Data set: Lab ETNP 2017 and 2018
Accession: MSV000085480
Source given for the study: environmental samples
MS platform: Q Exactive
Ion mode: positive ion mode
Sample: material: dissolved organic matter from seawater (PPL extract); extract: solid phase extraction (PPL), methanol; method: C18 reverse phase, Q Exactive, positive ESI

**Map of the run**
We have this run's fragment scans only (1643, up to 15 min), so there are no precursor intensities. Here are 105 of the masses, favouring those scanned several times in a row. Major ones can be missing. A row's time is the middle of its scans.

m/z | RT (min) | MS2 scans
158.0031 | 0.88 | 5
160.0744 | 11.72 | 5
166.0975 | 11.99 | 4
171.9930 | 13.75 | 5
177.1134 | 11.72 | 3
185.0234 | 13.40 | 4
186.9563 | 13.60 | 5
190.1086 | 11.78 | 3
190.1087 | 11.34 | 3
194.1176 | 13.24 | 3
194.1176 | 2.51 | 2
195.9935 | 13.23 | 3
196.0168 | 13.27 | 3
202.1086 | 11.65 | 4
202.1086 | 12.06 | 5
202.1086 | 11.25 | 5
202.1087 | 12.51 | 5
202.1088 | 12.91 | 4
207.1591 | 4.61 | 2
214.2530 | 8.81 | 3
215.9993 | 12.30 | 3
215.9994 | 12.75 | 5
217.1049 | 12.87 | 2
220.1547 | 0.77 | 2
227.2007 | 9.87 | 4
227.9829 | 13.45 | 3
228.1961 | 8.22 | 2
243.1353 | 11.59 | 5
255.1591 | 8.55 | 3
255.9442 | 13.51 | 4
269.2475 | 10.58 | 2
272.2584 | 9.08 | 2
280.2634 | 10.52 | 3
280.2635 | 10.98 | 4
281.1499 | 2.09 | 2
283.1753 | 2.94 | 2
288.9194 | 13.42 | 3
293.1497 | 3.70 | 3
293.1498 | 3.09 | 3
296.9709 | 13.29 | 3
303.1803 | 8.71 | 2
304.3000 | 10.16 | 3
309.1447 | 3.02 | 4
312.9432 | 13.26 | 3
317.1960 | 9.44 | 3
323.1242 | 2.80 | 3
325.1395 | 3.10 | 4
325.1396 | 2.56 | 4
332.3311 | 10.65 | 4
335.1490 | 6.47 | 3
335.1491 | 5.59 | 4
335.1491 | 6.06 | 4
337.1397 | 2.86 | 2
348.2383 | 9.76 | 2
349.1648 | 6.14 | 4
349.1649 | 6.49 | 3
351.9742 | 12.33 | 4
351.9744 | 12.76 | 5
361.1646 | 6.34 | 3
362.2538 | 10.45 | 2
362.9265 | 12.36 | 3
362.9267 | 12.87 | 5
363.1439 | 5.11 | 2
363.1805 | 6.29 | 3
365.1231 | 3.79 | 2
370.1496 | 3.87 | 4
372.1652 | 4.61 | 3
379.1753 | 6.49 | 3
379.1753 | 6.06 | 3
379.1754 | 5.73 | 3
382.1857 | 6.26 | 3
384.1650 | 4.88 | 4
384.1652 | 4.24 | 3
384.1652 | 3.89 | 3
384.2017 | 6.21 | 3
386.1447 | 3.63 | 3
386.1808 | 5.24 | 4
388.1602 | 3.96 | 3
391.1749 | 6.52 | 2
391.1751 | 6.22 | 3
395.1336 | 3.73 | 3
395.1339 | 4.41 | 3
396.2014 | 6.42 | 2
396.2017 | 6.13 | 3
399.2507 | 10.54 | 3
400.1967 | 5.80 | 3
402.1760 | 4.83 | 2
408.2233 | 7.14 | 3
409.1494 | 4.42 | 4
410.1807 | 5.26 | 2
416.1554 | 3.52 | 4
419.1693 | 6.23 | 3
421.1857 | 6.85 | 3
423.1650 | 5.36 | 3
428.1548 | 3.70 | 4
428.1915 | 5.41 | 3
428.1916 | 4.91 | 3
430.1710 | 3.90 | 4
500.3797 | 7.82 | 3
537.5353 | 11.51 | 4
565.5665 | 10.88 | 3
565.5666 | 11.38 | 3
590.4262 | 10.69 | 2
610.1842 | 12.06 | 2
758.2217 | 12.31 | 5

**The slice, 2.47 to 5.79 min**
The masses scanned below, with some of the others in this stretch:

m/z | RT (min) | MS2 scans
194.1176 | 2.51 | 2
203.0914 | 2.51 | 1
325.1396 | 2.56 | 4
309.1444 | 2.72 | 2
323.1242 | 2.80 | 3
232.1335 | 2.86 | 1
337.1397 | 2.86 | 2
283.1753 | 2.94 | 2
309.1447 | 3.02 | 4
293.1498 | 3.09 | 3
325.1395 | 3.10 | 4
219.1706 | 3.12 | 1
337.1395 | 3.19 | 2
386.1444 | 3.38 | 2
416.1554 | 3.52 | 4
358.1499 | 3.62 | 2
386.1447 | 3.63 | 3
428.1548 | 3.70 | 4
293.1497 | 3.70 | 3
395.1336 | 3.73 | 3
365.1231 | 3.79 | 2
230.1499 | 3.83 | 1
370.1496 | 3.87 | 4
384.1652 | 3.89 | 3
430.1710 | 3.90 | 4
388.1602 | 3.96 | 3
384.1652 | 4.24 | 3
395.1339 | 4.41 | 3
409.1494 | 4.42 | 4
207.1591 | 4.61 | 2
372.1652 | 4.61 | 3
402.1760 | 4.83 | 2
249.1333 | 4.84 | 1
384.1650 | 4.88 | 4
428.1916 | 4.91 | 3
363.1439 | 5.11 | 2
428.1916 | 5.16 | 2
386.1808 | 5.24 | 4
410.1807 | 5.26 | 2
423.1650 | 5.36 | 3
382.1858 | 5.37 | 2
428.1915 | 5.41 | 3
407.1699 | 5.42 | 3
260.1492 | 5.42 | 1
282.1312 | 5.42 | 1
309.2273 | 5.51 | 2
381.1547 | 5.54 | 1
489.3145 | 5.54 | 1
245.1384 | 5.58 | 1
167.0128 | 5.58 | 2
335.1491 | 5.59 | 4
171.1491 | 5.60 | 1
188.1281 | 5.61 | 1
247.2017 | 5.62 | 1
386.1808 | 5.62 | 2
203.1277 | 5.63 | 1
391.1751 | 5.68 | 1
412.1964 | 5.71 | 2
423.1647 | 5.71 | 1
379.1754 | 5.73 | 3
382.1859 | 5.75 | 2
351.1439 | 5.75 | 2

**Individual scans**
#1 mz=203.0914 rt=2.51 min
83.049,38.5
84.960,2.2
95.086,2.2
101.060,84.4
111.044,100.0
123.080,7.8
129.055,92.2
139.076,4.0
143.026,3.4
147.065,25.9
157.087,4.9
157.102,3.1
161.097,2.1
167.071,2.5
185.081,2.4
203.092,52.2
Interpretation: Likely formula C9H14O5 ([M+H]+, ion C9H15O5+). (p = 0.72).
Ranked candidates:
- 6-(2,3-dihydroxypropoxy)-6-oxohexanoic acid, O=C(O)CCCCC(=O)OCC(O)CO as [M+H-H2O]+, p=0.09
- 6-(oxiran-2-ylmethoxy)-6-oxohexanoic acid, O=C(O)CCCCC(=O)OCC1CO1 as [M+H]+, p=0.03
- O=C1CCCCC(=O)OCC(O)CO1 as [M+H]+ (in silico), p=0.03
- something else, p=0.85
Peak assignments:
- m/z 83.049 C5H7O+
- m/z 101.060 C5H9O2+
- m/z 111.044 C6H7O2+ (loss of C3H8O3)
- m/z 123.080 C8H11O+ (loss of CH4O4)
- m/z 129.055 C6H9O3+ (loss of C3H6O2)
- m/z 147.065 C6H11O4+ (loss of C3H4O)
- m/z 157.087 C8H13O3+ (loss of CH2O2)
- m/z 203.092 C9H15O5+ (precursor)

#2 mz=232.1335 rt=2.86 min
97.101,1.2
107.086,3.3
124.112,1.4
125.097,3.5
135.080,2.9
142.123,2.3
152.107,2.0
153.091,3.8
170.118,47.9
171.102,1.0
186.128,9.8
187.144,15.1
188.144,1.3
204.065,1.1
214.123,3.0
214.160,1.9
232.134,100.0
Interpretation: Ion formula C14H18NO2+; adduct and structure open.

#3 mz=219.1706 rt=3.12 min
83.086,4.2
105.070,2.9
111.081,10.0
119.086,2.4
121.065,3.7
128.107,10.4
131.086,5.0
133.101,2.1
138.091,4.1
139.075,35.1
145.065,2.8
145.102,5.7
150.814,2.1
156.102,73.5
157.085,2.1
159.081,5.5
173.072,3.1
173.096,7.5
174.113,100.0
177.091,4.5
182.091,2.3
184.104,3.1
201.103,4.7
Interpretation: Likely formula C10H19NO3 ([M+NH4]+, ion C10H23N2O3+). (p = 0.85).
Peak assignments:
- m/z 83.086 C6H11+
- m/z 111.081 C7H11O+
- m/z 128.107 C7H14NO+ (loss of C3H9NO2)
- m/z 138.091 C8H12NO+
- m/z 156.102 C8H14NO2+
- m/z 174.113 C8H16NO3+ (loss of C2H7N)

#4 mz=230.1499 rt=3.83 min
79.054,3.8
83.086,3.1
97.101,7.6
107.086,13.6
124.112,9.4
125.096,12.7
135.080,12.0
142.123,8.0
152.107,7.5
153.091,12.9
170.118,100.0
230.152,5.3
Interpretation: Likely formula C10H19N3O3 ([M+H]+, ion C10H20N3O3+). (p = 0.72).
Ranked candidates for C10H19N3O3 [M+H]+:
- NC(=O)CCCCCCCC(=O)NC(N)=O (in silico), p=0.19
- something else, p=0.81
Peak assignments:
- m/z 97.101 C7H13+
- m/z 107.086 C8H11+
- m/z 124.112 C8H14N+
- m/z 125.096 C8H13O+
- m/z 135.080 C9H11O+
- m/z 142.123 C8H16NO+ (loss of C2H4N2O2)
- m/z 152.107 C9H14NO+ (loss of CH6N2O2)
- m/z 153.091 C9H13O2+ (loss of CH7N3O)
- m/z 170.118 C9H16NO2+ (loss of CH4N2O)
- m/z 230.152 C10H20N3O3+ (precursor)

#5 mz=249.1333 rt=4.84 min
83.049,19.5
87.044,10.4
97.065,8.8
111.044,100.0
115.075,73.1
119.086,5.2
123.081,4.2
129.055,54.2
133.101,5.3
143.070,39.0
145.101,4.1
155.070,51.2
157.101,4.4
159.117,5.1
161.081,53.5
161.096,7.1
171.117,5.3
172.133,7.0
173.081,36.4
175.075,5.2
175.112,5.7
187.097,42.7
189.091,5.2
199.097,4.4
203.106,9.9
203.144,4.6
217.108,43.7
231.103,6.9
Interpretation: Likely formula C11H20O6 ([M+H]+, ion C11H21O6+). (p = 0.97).
Ranked candidates for C11H20O6 [M+H]+:
- 6-O-[2-(2-hydroxyethoxy)ethyl] 1-O-methyl hexanedioate, COC(=O)CCCCC(=O)OCCOCCO (in silico), p=0.13
- O=C(O)CCCCCC(=O)OCCOCCO (in silico), p=0.04
- something else, p=0.83
Peak assignments:
- m/z 83.049 C5H7O+
- m/z 87.044 C4H7O2+
- m/z 97.065 C6H9O+
- m/z 111.044 C6H7O2+
- m/z 115.075 C6H11O2+
- m/z 119.086 C9H11+
- m/z 123.081 C8H11O+
- m/z 129.055 C6H9O3+
- m/z 133.101 C10H13+
- m/z 143.070 C7H11O3+
- m/z 155.070 C8H11O3+
- m/z 161.081 C7H13O4+ (loss of C4H8O2)
- m/z 173.081 C8H13O4+ (loss of C3H8O2)
- m/z 187.097 C9H15O4+ (loss of C2H6O2)
- m/z 199.097 C10H15O4+
- m/z 217.108 C10H17O5+ (loss of CH4O)

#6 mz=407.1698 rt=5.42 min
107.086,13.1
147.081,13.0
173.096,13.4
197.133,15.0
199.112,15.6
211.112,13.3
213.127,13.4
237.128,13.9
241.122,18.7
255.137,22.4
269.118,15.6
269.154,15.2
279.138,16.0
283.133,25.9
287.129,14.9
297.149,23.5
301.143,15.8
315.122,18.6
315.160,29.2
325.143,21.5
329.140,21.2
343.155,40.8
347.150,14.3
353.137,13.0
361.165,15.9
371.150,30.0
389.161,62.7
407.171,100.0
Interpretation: Likely formula C21H26O8 ([M+H]+, ion C21H27O8+). (p = 0.84).
Peak assignments:
- m/z 107.086 C8H11+
- m/z 147.081 C10H11O+
- m/z 173.096 C12H13O+
- m/z 197.133 C15H17+
- m/z 199.112 C14H15O+
- m/z 211.112 C15H15O+
- m/z 213.127 C15H17O+
- m/z 237.128 C17H17O+
- m/z 241.122 C16H17O2+
- m/z 255.137 C17H19O2+
- m/z 269.118 C17H17O3+
- m/z 269.154 C18H21O2+
- m/z 279.138 C19H19O2+
- m/z 283.133 C18H19O3+
- m/z 287.129 C17H19O4+
- m/z 297.149 C19H21O3+
- m/z 301.143 C18H21O4+
- m/z 315.122 C18H19O5+ (loss of C3H8O3)
- m/z 315.160 C19H23O4+ (loss of C2H4O4)
- m/z 325.143 C20H21O4+
- m/z 343.155 C20H23O5+ (loss of CH2O2 + H2O)
- m/z 361.165 C20H25O6+ (loss of CH2O2)
- m/z 371.150 C21H23O6+ (loss of 2 H2O)
- m/z 407.171 C21H27O8+ (precursor)

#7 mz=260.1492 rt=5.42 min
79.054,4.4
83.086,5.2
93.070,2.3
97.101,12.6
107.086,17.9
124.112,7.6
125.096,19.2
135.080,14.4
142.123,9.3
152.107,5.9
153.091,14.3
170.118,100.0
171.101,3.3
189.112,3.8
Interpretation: Ion formula C12H22NO5+; adduct and structure open. A better scan would help confirm this. (p = 0.94).
Peak assignments:
- m/z 79.054 C6H7+
- m/z 83.086 C6H11+
- m/z 97.101 C7H13+
- m/z 107.086 C8H11+
- m/z 125.096 C8H13O+
- m/z 135.080 C9H11O+
- m/z 152.107 C9H14NO+
- m/z 153.091 C9H13O2+
- m/z 170.118 C9H16NO2+ (loss of C3H6O3)

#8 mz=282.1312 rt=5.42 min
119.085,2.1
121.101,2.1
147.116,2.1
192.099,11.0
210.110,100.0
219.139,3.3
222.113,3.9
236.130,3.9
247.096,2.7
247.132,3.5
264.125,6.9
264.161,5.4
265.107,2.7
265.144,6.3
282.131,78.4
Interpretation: Likely formula C12H21NO5 ([M+Na]+, ion C12H21NNaO5+). (p = 0.83).
Peak assignments:
- m/z 192.099 C9H15NNaO2+ (loss of C3H6O3)
- m/z 210.110 C9H17NNaO3+ (loss of C3H4O2)
- m/z 282.131 C12H21NNaO5+ (precursor)

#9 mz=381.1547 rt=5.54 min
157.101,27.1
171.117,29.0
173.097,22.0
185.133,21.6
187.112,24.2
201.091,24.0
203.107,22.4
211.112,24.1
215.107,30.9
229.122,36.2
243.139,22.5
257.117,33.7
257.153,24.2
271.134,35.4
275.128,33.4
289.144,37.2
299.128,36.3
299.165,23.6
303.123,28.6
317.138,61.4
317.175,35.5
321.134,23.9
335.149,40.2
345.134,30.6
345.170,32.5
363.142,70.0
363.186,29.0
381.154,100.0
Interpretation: Likely formula C19H24O8 ([M+H]+, ion C19H25O8+). (p = 0.93).
Peak assignments:
- m/z 157.101 C12H13+
- m/z 171.117 C13H15+
- m/z 173.097 C12H13O+
- m/z 185.133 C14H17+
- m/z 187.112 C13H15O+
- m/z 201.091 C13H13O2+
- m/z 203.107 C13H15O2+
- m/z 211.112 C15H15O+
- m/z 215.107 C14H15O2+
- m/z 229.122 C15H17O2+
- m/z 243.139 C16H19O2+
- m/z 257.117 C16H17O3+
- m/z 257.153 C17H21O2+
- m/z 271.134 C17H19O3+
- m/z 275.128 C16H19O4+
- m/z 289.144 C17H21O4+ (loss of C2H4O4)
- m/z 299.128 C18H19O4+
- m/z 303.123 C17H19O5+ (loss of C2H6O3)
- m/z 317.138 C18H21O5+ (loss of CH2O2 + H2O)
- m/z 321.134 C17H21O6+ (loss of C2H4O2)
- m/z 335.149 C18H23O6+ (loss of CH2O2)
- m/z 345.134 C19H21O6+ (loss of 2 H2O)
- m/z 381.154 C19H25O8+ (precursor)

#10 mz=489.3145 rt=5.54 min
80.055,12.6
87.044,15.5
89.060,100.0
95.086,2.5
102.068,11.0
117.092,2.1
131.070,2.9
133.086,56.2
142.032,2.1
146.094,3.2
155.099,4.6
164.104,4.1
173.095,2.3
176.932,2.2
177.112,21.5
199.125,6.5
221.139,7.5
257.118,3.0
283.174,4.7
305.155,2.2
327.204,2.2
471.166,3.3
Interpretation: Small ions: 133.086 C6H13O3+, 89.060 C4H9O2+, 87.044 C4H7O2+. Commonly read as 133.086 (polyethylene glycol unit), 89.060 (polyethylene glycol unit), though other structures fit.

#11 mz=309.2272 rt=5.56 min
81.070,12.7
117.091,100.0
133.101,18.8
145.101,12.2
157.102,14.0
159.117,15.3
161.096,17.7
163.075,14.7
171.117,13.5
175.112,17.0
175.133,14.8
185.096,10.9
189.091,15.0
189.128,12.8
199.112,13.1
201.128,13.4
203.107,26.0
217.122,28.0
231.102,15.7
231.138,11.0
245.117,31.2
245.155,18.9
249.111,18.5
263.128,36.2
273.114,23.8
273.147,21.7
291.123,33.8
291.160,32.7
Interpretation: Likely formula C15H32O6 ([M+H]+, ion C15H33O6+). Much of the strong signal is not assigned to this ion.

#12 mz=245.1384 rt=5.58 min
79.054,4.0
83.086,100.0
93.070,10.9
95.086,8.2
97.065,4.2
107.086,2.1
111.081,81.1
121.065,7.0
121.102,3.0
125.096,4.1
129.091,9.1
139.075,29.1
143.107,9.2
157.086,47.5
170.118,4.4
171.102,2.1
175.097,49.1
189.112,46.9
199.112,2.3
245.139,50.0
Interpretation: Likely formula C12H20O5 ([M+H]+, ion C12H21O5+). (p = 0.86).
Peak assignments:
- m/z 79.054 C6H7+
- m/z 83.086 C6H11+
- m/z 93.070 C7H9+
- m/z 95.086 C7H11+
- m/z 97.065 C6H9O+
- m/z 111.081 C7H11O+
- m/z 121.065 C8H9O+
- m/z 125.096 C8H13O+
- m/z 129.091 C7H13O2+
- m/z 139.075 C8H11O2+
- m/z 143.107 C8H15O2+
- m/z 157.086 C8H13O3+ (loss of C4H8O2)
- m/z 175.097 C8H15O4+ (loss of C4H6O)
- m/z 189.112 C9H17O4+ (loss of C3H4O)
- m/z 245.139 C12H21O5+ (precursor)

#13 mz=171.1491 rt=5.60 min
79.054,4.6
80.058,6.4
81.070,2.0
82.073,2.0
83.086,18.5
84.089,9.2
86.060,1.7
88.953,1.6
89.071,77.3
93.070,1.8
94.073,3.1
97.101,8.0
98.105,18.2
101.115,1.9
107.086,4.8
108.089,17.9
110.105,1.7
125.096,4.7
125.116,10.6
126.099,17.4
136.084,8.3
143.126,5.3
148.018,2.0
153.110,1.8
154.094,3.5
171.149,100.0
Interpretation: Best ion formula, uncertain: C9H19N2O+. (p = 0.62).
Peak assignments:
- m/z 79.054 C6H7+
- m/z 83.086 C6H11+ (loss of C3H8N2O)
- m/z 89.071 C3H9N2O+ (loss of C6H10)
- m/z 97.101 C7H13+ (loss of C2H6N2O)
- m/z 107.086 C8H11+
- m/z 125.096 C8H13O+ (loss of CH6N2)
- m/z 171.149 C9H19N2O+ (precursor)

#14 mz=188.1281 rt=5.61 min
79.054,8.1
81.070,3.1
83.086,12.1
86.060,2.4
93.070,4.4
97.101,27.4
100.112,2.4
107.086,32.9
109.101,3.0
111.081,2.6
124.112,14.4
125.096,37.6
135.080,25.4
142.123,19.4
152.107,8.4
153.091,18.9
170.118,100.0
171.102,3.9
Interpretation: [M+H]+ of C9H17NO3; best candidate, uncertain: 9-amino-9-oxononanoic acid, NC(=O)CCCCCCCC(=O)O. (p = 0.53). Likely class: Fatty Acyls.
Ranked candidates for C9H17NO3 [M+H]+:
- 9-amino-9-oxononanoic acid, NC(=O)CCCCCCCC(=O)O, p=0.53
- 8-amino-7-oxononanoic acid, CC(N)C(=O)CCCCCC(=O)O, p=0.07
- 8-amino-2-methyl-8-oxooctanoic acid, CC(CCCCCC(N)=O)C(=O)O, p=0.05
- something else, p=0.35
Peak assignments:
- m/z 79.054 C6H7+
- m/z 83.086 C6H11+
- m/z 93.070 C7H9+
- m/z 97.101 C7H13+ (loss of C2H5NO3)
- m/z 107.086 C8H11+
- m/z 124.112 C8H14N+ (loss of CH2O2 + H2O)
- m/z 125.096 C8H13O+ (loss of CH5NO2)
- m/z 135.080 C9H11O+ (loss of 2 H2O + NH3)
- m/z 142.123 C8H16NO+ (loss of CH2O2)
- m/z 152.107 C9H14NO+ (loss of 2 H2O)
- m/z 153.091 C9H13O2+ (loss of H2O + NH3)
- m/z 170.118 C9H16NO2+ (loss of H2O)

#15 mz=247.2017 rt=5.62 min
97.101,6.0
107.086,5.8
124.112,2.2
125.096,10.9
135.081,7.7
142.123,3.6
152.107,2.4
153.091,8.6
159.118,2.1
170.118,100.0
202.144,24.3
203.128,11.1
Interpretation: Best ion formula, uncertain: C12H27N2O3+. (p = 0.63).
Peak assignments:
- m/z 97.101 C7H13+
- m/z 107.086 C8H11+
- m/z 125.096 C8H13O+
- m/z 135.081 C9H11O+
- m/z 170.118 C9H16NO2+
- m/z 202.144 C10H20NO3+ (loss of C2H7N)

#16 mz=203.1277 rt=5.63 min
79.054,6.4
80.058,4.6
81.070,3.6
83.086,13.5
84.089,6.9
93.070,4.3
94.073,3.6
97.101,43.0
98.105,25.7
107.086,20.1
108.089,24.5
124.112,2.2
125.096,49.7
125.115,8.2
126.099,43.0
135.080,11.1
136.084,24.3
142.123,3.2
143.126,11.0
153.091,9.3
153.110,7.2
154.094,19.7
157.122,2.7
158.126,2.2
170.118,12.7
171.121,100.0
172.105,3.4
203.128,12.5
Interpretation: Ion formula C10H19O4+; adduct and structure open. Much of the strong signal is not assigned to this ion.

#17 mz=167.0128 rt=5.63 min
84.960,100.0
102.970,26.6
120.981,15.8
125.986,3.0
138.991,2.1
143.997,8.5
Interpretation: Reads as inorganic or metal-containing ion. (p = 0.80)

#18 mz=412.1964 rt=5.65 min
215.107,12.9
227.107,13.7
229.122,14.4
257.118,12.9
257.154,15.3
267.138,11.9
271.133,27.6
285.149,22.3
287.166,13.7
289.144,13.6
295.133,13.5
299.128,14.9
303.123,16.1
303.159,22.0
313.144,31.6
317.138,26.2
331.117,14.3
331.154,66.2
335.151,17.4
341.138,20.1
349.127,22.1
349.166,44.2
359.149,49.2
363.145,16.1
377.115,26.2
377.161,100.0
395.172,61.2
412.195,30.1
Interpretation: Likely formula C20H26O8 ([M+NH4]+, ion C20H30NO8+). (p = 0.96).
Peak assignments:
- m/z 215.107 C14H15O2+
- m/z 229.122 C15H17O2+
- m/z 257.154 C17H21O2+
- m/z 267.138 C18H19O2+
- m/z 271.133 C17H19O3+
- m/z 285.149 C18H21O3+
- m/z 289.144 C17H21O4+
- m/z 295.133 C19H19O3+
- m/z 299.128 C18H19O4+
- m/z 303.123 C17H19O5+
- m/z 303.159 C18H23O4+
- m/z 313.144 C19H21O4+
- m/z 317.138 C18H21O5+
- m/z 331.117 C18H19O6+
- m/z 331.154 C19H23O5+
- m/z 349.166 C19H25O6+ (loss of CH5NO2)
- m/z 359.149 C20H23O6+ (loss of 2 H2O + NH3)
- m/z 363.145 C19H23O7+
- m/z 412.195 C20H30NO8+ (precursor)

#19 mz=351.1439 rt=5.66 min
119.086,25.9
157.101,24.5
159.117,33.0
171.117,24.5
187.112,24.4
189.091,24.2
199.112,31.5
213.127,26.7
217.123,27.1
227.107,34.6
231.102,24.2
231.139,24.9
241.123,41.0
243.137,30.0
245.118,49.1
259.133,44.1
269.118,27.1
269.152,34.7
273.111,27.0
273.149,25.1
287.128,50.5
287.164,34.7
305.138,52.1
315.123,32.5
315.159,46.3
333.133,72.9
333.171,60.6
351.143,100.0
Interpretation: Likely formula C18H22O7 ([M+H]+, ion C18H23O7+). (p = 0.88).
Peak assignments:
- m/z 119.086 C9H11+
- m/z 157.101 C12H13+
- m/z 159.117 C12H15+
- m/z 171.117 C13H15+
- m/z 187.112 C13H15O+
- m/z 189.091 C12H13O2+
- m/z 199.112 C14H15O+
- m/z 213.127 C15H17O+
- m/z 217.123 C14H17O2+
- m/z 227.107 C15H15O2+
- m/z 231.102 C14H15O3+
- m/z 231.139 C15H19O2+
- m/z 241.123 C16H17O2+
- m/z 243.137 C16H19O2+
- m/z 245.118 C15H17O3+
- m/z 259.133 C16H19O3+ (loss of C2H4O4)
- m/z 269.118 C17H17O3+
- m/z 273.149 C17H21O3+ (loss of CH2O4)
- m/z 287.128 C17H19O4+ (loss of CH2O2 + H2O)
- m/z 305.138 C17H21O5+ (loss of CH2O2)
- m/z 315.123 C18H19O5+ (loss of 2 H2O)
- m/z 333.133 C18H21O6+ (loss of H2O)
- m/z 351.143 C18H23O7+ (precursor)

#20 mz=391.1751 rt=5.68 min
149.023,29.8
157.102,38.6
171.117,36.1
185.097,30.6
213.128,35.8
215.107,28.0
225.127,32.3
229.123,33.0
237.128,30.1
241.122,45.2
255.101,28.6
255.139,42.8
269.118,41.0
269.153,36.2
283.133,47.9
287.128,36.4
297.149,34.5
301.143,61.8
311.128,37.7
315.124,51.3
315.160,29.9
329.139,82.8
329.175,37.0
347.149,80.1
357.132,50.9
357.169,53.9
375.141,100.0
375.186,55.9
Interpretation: Ion formula C21H27O7+; adduct and structure open. (p = 0.95).
Peak assignments:
- m/z 149.023 C8H5O3+
- m/z 157.102 C12H13+
- m/z 171.117 C13H15+
- m/z 185.097 C13H13O+
- m/z 213.128 C15H17O+
- m/z 215.107 C14H15O2+
- m/z 225.127 C16H17O+
- m/z 229.123 C15H17O2+
- m/z 237.128 C17H17O+
- m/z 241.122 C16H17O2+
- m/z 255.101 C16H15O3+
- m/z 255.139 C17H19O2+
- m/z 269.118 C17H17O3+
- m/z 269.153 C18H21O2+
- m/z 283.133 C18H19O3+
- m/z 287.128 C17H19O4+
- m/z 297.149 C19H21O3+ (loss of C2H6O4)
- m/z 301.143 C18H21O4+ (loss of C3H6O3)
- m/z 311.128 C19H19O4+
- m/z 329.139 C19H21O5+ (loss of C2H6O2)
- m/z 329.175 C20H25O4+ (loss of CH2O3)
- m/z 347.149 C19H23O6+ (loss of C2H4O)

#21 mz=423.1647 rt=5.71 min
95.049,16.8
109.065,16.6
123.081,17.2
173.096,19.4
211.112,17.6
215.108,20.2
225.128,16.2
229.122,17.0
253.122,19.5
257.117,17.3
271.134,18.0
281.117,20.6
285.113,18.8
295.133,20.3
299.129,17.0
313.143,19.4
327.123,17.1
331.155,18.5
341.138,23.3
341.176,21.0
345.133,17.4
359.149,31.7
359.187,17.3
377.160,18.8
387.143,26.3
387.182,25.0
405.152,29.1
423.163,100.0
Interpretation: Likely formula C21H26O9 ([M+H]+, ion C21H27O9+). (p = 0.86).
Peak assignments:
- m/z 95.049 C6H7O+
- m/z 109.065 C7H9O+
- m/z 123.081 C8H11O+
- m/z 173.096 C12H13O+
- m/z 211.112 C15H15O+
- m/z 215.108 C14H15O2+
- m/z 225.128 C16H17O+
- m/z 229.122 C15H17O2+
- m/z 253.122 C17H17O2+
- m/z 257.117 C16H17O3+
- m/z 281.117 C18H17O3+
- m/z 285.113 C17H17O4+
- m/z 295.133 C19H19O3+
- m/z 299.129 C18H19O4+
- m/z 313.143 C19H21O4+
- m/z 327.123 C19H19O5+
- m/z 331.155 C19H23O5+ (loss of C2H4O4)
- m/z 341.138 C20H21O5+
- m/z 345.133 C19H21O6+ (loss of C2H6O3)
- m/z 359.149 C20H23O6+ (loss of CH2O2 + H2O)
- m/z 377.160 C20H25O7+ (loss of CH2O2)
- m/z 387.143 C21H23O7+ (loss of 2 H2O)
- m/z 423.163 C21H27O9+ (precursor)

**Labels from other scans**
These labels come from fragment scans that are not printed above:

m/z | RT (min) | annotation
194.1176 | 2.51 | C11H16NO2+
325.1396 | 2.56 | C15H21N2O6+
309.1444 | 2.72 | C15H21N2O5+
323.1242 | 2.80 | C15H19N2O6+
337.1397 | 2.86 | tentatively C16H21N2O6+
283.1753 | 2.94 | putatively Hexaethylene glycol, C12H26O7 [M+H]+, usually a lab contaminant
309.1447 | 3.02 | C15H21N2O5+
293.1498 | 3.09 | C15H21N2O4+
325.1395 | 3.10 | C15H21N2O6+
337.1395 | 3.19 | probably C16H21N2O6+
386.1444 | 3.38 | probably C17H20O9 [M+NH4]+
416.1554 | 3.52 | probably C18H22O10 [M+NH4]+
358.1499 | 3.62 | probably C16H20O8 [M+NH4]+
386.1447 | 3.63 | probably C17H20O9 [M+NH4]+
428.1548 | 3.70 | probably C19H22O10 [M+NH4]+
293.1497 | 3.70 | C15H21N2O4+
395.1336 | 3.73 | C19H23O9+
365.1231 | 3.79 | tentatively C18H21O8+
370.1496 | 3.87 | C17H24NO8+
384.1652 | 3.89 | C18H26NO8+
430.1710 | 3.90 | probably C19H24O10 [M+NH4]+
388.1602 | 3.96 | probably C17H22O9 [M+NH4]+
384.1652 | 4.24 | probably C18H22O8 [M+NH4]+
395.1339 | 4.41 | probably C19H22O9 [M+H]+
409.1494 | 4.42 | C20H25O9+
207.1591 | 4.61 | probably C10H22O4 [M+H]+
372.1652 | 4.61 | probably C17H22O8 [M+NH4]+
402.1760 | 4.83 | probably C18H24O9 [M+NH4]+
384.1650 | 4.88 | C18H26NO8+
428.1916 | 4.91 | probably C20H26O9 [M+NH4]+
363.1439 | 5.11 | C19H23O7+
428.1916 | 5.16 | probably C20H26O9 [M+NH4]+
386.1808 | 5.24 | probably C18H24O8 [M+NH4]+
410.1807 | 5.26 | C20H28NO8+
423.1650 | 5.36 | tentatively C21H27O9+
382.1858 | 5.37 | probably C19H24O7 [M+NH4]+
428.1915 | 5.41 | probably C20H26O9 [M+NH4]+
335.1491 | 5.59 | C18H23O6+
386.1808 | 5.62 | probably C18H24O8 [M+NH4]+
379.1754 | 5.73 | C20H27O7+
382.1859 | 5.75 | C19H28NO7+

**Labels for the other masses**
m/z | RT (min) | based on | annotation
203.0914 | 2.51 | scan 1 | probably C9H14O5 [M+H]+
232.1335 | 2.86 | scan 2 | probably C14H18NO2+
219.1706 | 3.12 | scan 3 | probably C10H19NO3 [M+NH4]+
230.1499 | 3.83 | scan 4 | probably C10H19N3O3 [M+H]+
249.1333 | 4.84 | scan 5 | probably C11H20O6 [M+H]+
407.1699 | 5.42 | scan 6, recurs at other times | probably C21H26O8 [M+H]+ (perhaps background, or a peak's tail)
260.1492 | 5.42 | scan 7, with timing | probably [M+H]+ of the molecule that gives 282.1312 (C12H21NO5)
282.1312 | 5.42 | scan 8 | probably C12H21NO5 [M+Na]+
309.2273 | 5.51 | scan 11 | probably C15H32O6 [M+H]+ (the spectrum may be mixed)
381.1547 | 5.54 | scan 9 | probably C19H24O8 [M+H]+
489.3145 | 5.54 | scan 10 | not assigned
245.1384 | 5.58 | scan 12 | probably C12H20O5 [M+H]+
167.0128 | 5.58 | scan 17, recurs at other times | probably an inorganic or metal-containing ion (perhaps background, or a peak's tail)
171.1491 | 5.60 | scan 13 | tentatively C9H19N2O+
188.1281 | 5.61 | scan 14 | tentatively 9-amino-9-oxononanoic acid, C9H17NO3 [M+H]+
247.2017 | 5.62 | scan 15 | tentatively C12H27N2O3+
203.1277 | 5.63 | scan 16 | probably C10H19O4+ (the spectrum may be mixed)
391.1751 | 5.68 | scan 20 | C21H27O7+
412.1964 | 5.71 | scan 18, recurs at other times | probably C20H26O8 [M+NH4]+ (perhaps background, or a peak's tail)
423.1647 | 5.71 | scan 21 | probably C21H26O9 [M+H]+
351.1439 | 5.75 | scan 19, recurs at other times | probably C18H22O7 [M+H]+ (perhaps background, or a peak's tail)

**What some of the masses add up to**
- At 5.42 min, 2 masses probably come from one molecule, C12H21NO5: 282.1312 [M+Na]+ and 260.1492 [M+H]+.